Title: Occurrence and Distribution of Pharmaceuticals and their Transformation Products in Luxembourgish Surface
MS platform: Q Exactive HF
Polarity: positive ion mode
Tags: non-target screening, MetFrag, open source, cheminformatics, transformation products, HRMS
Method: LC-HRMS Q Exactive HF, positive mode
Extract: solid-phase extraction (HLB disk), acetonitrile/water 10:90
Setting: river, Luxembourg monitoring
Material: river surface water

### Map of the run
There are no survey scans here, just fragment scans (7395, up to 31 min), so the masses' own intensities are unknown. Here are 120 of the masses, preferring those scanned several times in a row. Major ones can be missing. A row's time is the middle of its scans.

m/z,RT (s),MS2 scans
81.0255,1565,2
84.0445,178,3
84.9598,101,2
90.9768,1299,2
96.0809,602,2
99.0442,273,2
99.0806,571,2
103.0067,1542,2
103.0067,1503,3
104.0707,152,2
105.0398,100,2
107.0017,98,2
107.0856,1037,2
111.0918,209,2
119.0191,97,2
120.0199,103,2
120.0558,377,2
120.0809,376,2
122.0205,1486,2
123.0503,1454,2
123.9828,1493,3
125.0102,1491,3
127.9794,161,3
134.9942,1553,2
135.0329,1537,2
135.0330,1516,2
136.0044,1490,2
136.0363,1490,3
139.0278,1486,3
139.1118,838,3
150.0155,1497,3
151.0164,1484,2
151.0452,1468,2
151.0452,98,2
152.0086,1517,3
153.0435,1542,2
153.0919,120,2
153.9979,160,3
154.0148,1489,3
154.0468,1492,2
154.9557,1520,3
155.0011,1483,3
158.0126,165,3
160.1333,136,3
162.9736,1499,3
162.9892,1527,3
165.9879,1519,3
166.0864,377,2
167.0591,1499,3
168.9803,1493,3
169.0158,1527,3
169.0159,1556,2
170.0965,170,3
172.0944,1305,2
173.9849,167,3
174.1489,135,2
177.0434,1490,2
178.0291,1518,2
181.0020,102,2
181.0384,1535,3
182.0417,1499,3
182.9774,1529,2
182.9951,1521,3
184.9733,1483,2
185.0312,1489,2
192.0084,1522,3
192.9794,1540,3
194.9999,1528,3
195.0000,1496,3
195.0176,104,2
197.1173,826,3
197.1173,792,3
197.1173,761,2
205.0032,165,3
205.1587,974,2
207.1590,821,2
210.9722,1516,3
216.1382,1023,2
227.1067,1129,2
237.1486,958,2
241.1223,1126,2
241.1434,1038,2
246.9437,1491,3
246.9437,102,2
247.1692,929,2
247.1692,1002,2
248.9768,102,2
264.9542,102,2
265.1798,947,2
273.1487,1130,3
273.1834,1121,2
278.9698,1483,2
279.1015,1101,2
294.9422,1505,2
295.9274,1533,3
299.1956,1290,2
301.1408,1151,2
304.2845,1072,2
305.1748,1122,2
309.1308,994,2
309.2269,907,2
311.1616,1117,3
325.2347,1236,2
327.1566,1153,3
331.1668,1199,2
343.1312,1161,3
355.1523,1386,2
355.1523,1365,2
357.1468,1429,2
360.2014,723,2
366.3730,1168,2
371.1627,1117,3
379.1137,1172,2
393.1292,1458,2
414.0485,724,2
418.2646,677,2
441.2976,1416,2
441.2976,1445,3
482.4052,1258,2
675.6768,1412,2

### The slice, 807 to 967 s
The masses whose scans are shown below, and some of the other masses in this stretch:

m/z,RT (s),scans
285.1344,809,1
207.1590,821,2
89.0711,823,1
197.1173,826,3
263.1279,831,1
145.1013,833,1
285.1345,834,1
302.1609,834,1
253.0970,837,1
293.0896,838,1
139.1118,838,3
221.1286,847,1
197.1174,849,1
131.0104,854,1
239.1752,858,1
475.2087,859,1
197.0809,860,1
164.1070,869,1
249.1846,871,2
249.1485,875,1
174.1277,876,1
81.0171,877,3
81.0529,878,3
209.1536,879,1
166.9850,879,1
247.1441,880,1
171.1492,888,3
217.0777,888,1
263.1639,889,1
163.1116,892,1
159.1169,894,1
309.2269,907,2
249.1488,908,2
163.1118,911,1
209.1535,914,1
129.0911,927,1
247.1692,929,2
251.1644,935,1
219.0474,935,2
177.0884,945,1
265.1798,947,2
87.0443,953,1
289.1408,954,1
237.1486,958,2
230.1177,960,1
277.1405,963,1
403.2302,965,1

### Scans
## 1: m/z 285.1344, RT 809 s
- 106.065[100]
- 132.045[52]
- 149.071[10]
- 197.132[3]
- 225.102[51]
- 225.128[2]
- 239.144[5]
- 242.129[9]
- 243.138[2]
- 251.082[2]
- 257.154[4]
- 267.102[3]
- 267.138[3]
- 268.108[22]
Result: Ion formula probably C15H17N4O2+. Estimated probability 0.68.
Peak assignments: 106.065 C7H8N+; 132.045 C8H6NO+; 149.071 C8H9N2O+; 225.102 C14H13N2O+; 242.129 C14H16N3O+; 268.108 C15H14N3O2+
Ranked candidates for C15H16N4O2 [M+H]+: NC(=O)Nc1ccc(Cc2ccc(NC(N)=O)cc2)cc1 34%; other 66%

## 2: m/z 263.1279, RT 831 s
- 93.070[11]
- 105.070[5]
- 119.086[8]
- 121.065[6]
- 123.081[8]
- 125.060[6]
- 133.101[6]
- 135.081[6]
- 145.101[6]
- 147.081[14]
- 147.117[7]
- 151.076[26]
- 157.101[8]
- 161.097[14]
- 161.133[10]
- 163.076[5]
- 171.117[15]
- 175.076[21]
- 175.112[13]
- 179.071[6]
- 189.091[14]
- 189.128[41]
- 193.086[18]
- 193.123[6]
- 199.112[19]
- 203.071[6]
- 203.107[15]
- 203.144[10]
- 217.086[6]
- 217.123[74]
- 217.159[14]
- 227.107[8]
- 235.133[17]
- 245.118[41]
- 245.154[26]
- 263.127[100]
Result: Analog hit: Terrecyclic Acid | C=C1C(=O)CC2C3CCC(C(=O)O)C12CC3(C)C | [M+H]+ | delta +13.9793 | +O -H2. Formula C15H18O4, [M+H]+. The link is tentative.
Peak assignments: 93.070 C7H9+; 105.070 C8H9+; 119.086 C9H11+; 121.065 C8H9O+; 123.081 C8H11O+; 133.101 C10H13+; 135.081 C9H11O+; 145.101 C11H13+; 147.081 C10H11O+; 147.117 C11H15+; 151.076 C9H11O2+; 157.101 C12H13+; 161.097 C11H13O+; 161.133 C12H17+; 171.117 C13H15+; 175.076 C11H11O2+; 175.112 C12H15O+; 179.071 C10H11O3+; 189.091 C12H13O2+; 189.128 C13H17O+; 193.086 C11H13O3+; 199.112 C14H15O+; 203.107 C13H15O2+; 217.123 C14H17O2+; 227.107 C15H15O2+; 235.133 C14H19O3+; 245.118 C15H17O3+; 263.127 precursor

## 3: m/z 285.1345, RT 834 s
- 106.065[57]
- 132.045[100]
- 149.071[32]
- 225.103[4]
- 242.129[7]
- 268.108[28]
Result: Ion formula probably C15H17N4O2+. Estimated probability 0.68.
Peak assignments: 106.065 C7H8N+; 132.045 C8H6NO+; 149.071 C8H9N2O+; 242.129 C14H16N3O+; 268.108 C15H14N3O2+
Ranked candidates for C15H16N4O2 [M+H]+: NC(=O)Nc1ccc(Cc2ccc(NC(N)=O)cc2)cc1 34%; other 66%

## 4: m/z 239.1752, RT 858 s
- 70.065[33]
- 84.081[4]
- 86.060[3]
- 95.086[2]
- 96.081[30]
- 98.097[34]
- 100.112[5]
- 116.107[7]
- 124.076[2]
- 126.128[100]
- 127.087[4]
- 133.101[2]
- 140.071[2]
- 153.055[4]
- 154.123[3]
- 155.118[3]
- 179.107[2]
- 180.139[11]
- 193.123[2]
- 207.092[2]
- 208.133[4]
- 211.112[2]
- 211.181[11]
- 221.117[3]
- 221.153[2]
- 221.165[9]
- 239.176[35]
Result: The ion is C13H23N2O2+. Estimated probability 0.98.
Peak assignments: 70.065 C4H8N+; 84.081 C5H10N+; 96.081 C6H10N+; 98.097 C6H12N+; 100.112 C6H14N+; 116.107 C6H14NO+; 126.128 C8H16N+; 180.139 C11H18NO+; 211.181 C12H23N2O+; 221.165 C13H21N2O+; 239.176 precursor

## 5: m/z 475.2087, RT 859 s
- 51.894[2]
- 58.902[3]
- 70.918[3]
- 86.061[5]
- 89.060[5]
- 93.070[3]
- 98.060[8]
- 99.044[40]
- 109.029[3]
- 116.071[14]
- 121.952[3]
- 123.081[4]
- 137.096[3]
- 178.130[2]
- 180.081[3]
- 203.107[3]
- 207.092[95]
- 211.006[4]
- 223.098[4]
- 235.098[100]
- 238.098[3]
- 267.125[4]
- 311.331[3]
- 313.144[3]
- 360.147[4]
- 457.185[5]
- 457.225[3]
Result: C25H27N6O4+; most likely C25H26N6O4 as [M+H]+. No structure assigned. Estimated probability 0.92.
Peak assignments: 86.061 C4H8NO+; 98.060 C5H8NO+; 99.044 C5H7O2+; 116.071 C5H10NO2+; 123.081 C8H11O+; 207.092 C14H11N2+; 235.098 C14H11N4+; 267.125 C15H15N4O+; 360.147 C20H18N5O2+

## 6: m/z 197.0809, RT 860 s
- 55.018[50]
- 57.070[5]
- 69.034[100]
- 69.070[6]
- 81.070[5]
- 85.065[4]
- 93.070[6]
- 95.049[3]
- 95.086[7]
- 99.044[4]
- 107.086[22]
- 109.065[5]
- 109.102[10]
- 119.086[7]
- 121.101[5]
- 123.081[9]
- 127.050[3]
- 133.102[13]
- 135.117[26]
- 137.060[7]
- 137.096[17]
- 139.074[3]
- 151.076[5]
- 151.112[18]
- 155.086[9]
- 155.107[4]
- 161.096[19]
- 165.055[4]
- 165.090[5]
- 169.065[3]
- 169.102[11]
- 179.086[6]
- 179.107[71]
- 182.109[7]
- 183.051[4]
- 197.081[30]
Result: The ion is C10H13O4+. Estimated probability 1.00.
Peak assignments: 55.018 C3H3O+; 57.070 C4H9+; 69.034 C4H5O+; 69.070 C5H9+; 81.070 C6H9+; 85.065 C5H9O+; 93.070 C7H9+; 95.086 C7H11+; 99.044 C5H7O2+; 107.086 C8H11+; 109.065 C7H9O+; 109.102 C8H13+; 119.086 C9H11+; 123.081 C8H11O+; 137.060 C8H9O2+; 151.076 C9H11O2+; 165.055 C9H9O3+; 197.081 precursor
Ranked candidates for C10H12O4 [M+H]+: Cantharidin, CC12C(=O)OC(=O)C1(C)C1CCC2O1 23%; 2-[(E)-but-2-enoyl]oxyethenyl (E)-but-2-enoate, CC=CC(=O)OC=COC(=O)C=CC 5%; other 72%

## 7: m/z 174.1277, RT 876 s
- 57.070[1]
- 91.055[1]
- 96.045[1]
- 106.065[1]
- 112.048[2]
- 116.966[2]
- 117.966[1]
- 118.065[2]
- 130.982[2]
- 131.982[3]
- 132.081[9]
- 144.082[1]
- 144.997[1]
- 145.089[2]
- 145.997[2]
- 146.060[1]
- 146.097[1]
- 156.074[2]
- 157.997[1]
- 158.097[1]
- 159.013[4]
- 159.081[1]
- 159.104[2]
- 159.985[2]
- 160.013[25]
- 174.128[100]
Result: The ion is C12H16N+. This scan alone may not settle the call.

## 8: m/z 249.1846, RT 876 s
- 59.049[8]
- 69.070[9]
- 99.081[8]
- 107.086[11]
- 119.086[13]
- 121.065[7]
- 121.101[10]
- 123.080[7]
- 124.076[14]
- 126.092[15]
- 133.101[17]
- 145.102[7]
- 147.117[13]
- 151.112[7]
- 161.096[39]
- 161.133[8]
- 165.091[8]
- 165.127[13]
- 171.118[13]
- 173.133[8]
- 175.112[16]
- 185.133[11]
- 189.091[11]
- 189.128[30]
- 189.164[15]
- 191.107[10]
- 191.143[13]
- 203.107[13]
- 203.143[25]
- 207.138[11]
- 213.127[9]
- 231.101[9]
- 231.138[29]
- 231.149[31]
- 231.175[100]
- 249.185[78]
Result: C16H25O2+; most likely C16H24O2 as [M+H]+. No structure assigned. Estimated probability 0.75.
Peak assignments: 59.049 C3H7O+; 69.070 C5H9+; 99.081 C6H11O+; 107.086 C8H11+; 119.086 C9H11+; 121.065 C8H9O+; 121.101 C9H13+; 123.080 C8H11O+; 133.101 C10H13+; 145.102 C11H13+; 147.117 C11H15+; 151.112 C10H15O+; 161.096 C11H13O+; 161.133 C12H17+; 165.091 C10H13O2+; 165.127 C11H17O+; 171.118 C13H15+; 173.133 C13H17+; 175.112 C12H15O+; 185.133 C14H17+; 189.128 C13H17O+; 189.164 C14H21+; 191.107 C12H15O2+; 191.143 C13H19O+; 203.143 C14H19O+; 207.138 C13H19O2+; 231.175 C16H23O+; 249.185 precursor

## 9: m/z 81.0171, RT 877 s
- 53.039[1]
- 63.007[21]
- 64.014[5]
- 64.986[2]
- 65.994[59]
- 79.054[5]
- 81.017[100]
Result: Neutral losses: H2O to 63.007. No formula scored well. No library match.

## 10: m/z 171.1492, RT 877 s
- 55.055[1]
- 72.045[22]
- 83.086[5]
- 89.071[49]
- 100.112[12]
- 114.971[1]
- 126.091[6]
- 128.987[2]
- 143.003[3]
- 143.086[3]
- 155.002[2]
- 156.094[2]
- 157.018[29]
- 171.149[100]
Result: Tentatively 3-Cyclohexyl-1,1-dimethylurea, CN(C)C(=O)NC1CCCCC1 (C9H18N2O, [M+H]+). Estimated probability 0.51.
Peak assignments: 72.045 C3H6NO+; 83.086 C6H11+; 89.071 C3H9N2O+; 100.112 C6H14N+; 126.091 C7H12NO+; 171.149 precursor
Ranked candidates for C9H18N2O [M+H]+: 3-Cyclohexyl-1,1-dimethylurea, CN(C)C(=O)NC1CCCCC1 51%; other 49%

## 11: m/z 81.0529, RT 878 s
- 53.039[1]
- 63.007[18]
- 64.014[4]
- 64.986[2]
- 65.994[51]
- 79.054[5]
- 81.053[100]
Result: Ion formula probably C5H6N+. What was isolated is the M+1 isotope of that ion.

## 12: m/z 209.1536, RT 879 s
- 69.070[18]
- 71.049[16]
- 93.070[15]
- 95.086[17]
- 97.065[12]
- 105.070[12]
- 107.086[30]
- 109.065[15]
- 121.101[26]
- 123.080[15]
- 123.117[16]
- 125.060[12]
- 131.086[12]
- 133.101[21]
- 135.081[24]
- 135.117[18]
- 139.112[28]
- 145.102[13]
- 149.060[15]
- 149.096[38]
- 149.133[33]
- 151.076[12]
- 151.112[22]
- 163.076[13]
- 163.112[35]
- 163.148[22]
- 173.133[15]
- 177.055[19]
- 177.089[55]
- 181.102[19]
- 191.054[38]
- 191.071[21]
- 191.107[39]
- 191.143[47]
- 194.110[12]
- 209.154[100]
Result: C13H21O2+; most likely C13H20O2 as [M+H]+. No structure assigned. Estimated probability 0.72.
Peak assignments: 69.070 C5H9+; 71.049 C4H7O+; 93.070 C7H9+; 95.086 C7H11+; 97.065 C6H9O+; 105.070 C8H9+; 107.086 C8H11+; 109.065 C7H9O+; 121.101 C9H13+; 123.080 C8H11O+; 123.117 C9H15+; 125.060 C7H9O2+; 131.086 C10H11+; 133.101 C10H13+; 135.081 C9H11O+; 135.117 C10H15+; 139.112 C9H15O+; 145.102 C11H13+; 149.096 C10H13O+; 149.133 C11H17+; 151.076 C9H11O2+; 151.112 C10H15O+; 163.112 C11H15O+; 163.148 C12H19+; 173.133 C13H17+; 191.143 C13H19O+; 209.154 precursor

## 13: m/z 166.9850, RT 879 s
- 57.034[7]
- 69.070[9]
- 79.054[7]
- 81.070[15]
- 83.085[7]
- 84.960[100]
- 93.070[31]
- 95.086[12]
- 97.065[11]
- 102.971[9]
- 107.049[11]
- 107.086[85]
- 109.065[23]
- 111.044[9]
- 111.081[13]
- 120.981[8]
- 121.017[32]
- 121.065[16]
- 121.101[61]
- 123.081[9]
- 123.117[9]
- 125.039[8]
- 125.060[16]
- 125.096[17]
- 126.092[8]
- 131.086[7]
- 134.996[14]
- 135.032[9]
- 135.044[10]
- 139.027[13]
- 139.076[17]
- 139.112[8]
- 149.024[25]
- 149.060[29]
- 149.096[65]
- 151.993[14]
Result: No formula scored well. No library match.

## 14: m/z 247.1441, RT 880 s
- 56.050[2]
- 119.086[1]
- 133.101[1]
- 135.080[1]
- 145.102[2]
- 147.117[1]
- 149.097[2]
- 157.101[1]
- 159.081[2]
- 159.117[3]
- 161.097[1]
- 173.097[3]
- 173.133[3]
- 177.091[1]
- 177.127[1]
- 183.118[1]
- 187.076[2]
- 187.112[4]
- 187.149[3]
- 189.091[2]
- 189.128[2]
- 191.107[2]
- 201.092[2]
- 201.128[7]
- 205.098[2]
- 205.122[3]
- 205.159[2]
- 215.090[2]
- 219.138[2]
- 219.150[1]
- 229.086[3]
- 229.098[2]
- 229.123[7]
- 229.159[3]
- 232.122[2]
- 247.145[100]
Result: Ion formula probably C14H19N2O2+. This spectrum alone may not be enough to confirm it. Estimated probability 0.66.
Peak assignments: 56.050 C3H6N+; 119.086 C9H11+; 133.101 C10H13+; 135.080 C9H11O+; 145.102 C11H13+; 147.117 C11H15+; 149.097 C10H13O+; 157.101 C12H13+; 159.081 C11H11O+; 159.117 C12H15+; 161.097 C11H13O+; 173.097 C12H13O+; 173.133 C13H17+; 177.091 C11H13O2+; 177.127 C12H17O+; 187.076 C12H11O2+; 187.112 C13H15O+; 189.091 C12H13O2+; 189.128 C13H17O+; 191.107 C12H15O2+; 201.092 C13H13O2+; 205.098 C11H13N2O2+; 205.122 C13H17O2+; 219.150 C13H19N2O+; 232.122 C13H16N2O2+•; 247.145 precursor

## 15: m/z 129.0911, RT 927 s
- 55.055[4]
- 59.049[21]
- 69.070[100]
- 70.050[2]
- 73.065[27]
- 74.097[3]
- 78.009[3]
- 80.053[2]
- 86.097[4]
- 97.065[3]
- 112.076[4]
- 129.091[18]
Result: C7H13O2+; most likely C7H12O2 as [M+H]+. No structure assigned. Estimated probability 0.93.
Peak assignments: 55.055 C4H7+; 59.049 C3H7O+; 69.070 C5H9+; 73.065 C4H9O+; 129.091 precursor

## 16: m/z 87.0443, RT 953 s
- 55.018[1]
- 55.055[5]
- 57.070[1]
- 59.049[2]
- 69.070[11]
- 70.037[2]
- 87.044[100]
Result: Ion formula probably C4H7O2+. May be an in-source fragment.

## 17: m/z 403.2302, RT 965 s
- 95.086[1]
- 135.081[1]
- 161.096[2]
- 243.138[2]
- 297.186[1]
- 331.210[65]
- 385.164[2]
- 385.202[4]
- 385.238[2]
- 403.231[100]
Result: C18H36NaO8+; most likely C18H36O8 as [M+Na]+. No structure assigned. Estimated probability 0.92.
Peak assignments: 331.210 C15H32NaO6+; 403.231 precursor
Ranked candidates for C18H36O8 [M+Na]+: CCC(C)COCCOCCOCCOCCOCCOCCC(=O)O 27%; CCCCCOCCOCCOCCOCCOCCOCCC(=O)O 22%; CC(O)COC(C)COC(C)COC(C)COC(C)COCCC(=O)O 5%; other 46%

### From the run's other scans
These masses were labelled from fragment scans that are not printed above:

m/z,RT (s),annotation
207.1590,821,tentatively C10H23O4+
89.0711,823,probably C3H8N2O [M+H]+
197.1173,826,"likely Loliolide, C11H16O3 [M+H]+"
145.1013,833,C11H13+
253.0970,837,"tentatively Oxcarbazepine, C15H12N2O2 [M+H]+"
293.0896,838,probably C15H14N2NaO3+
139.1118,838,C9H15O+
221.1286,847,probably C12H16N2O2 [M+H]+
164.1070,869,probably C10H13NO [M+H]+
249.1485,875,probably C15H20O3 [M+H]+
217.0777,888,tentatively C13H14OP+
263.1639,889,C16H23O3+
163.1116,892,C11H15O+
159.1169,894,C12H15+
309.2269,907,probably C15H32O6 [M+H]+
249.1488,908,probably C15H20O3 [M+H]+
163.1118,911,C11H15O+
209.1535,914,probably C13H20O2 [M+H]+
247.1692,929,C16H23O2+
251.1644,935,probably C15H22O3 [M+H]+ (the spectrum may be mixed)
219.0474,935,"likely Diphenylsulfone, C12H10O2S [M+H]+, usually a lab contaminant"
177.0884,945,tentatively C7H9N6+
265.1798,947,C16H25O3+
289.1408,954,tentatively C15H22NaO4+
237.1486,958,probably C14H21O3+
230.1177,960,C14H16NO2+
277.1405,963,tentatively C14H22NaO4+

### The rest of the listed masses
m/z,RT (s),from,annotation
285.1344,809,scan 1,tentatively C15H17N4O2+
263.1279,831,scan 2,probably C15H18O4 [M+H]+
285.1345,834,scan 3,tentatively C15H17N4O2+
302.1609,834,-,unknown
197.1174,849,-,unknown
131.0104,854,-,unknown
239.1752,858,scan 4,C13H23N2O2+
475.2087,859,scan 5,probably C25H26N6O4 [M+H]+
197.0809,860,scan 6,C10H13O4+
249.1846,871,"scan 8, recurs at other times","probably C16H24O2 [M+H]+ (perhaps background, or a peak's tail)"
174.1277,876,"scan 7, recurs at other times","probably C12H16N+ (perhaps background, or a peak's tail)"
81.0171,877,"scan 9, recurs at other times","unknown (perhaps background, or a peak's tail)"
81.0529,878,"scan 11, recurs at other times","perhaps an isotope peak of C5H6N+ (perhaps background, or a peak's tail)"
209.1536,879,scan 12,probably C13H20O2 [M+H]+
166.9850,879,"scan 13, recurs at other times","unknown (perhaps background, or a peak's tail)"
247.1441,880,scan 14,tentatively C14H19N2O2+
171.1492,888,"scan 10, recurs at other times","tentatively 3-Cyclohexyl-1,1-dimethylurea, C9H18N2O [M+H]+ (perhaps background, or a peak's tail)"
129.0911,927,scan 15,probably C7H12O2 [M+H]+
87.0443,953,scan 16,tentatively C4H7O2+
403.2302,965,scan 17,probably C18H36O8 [M+Na]+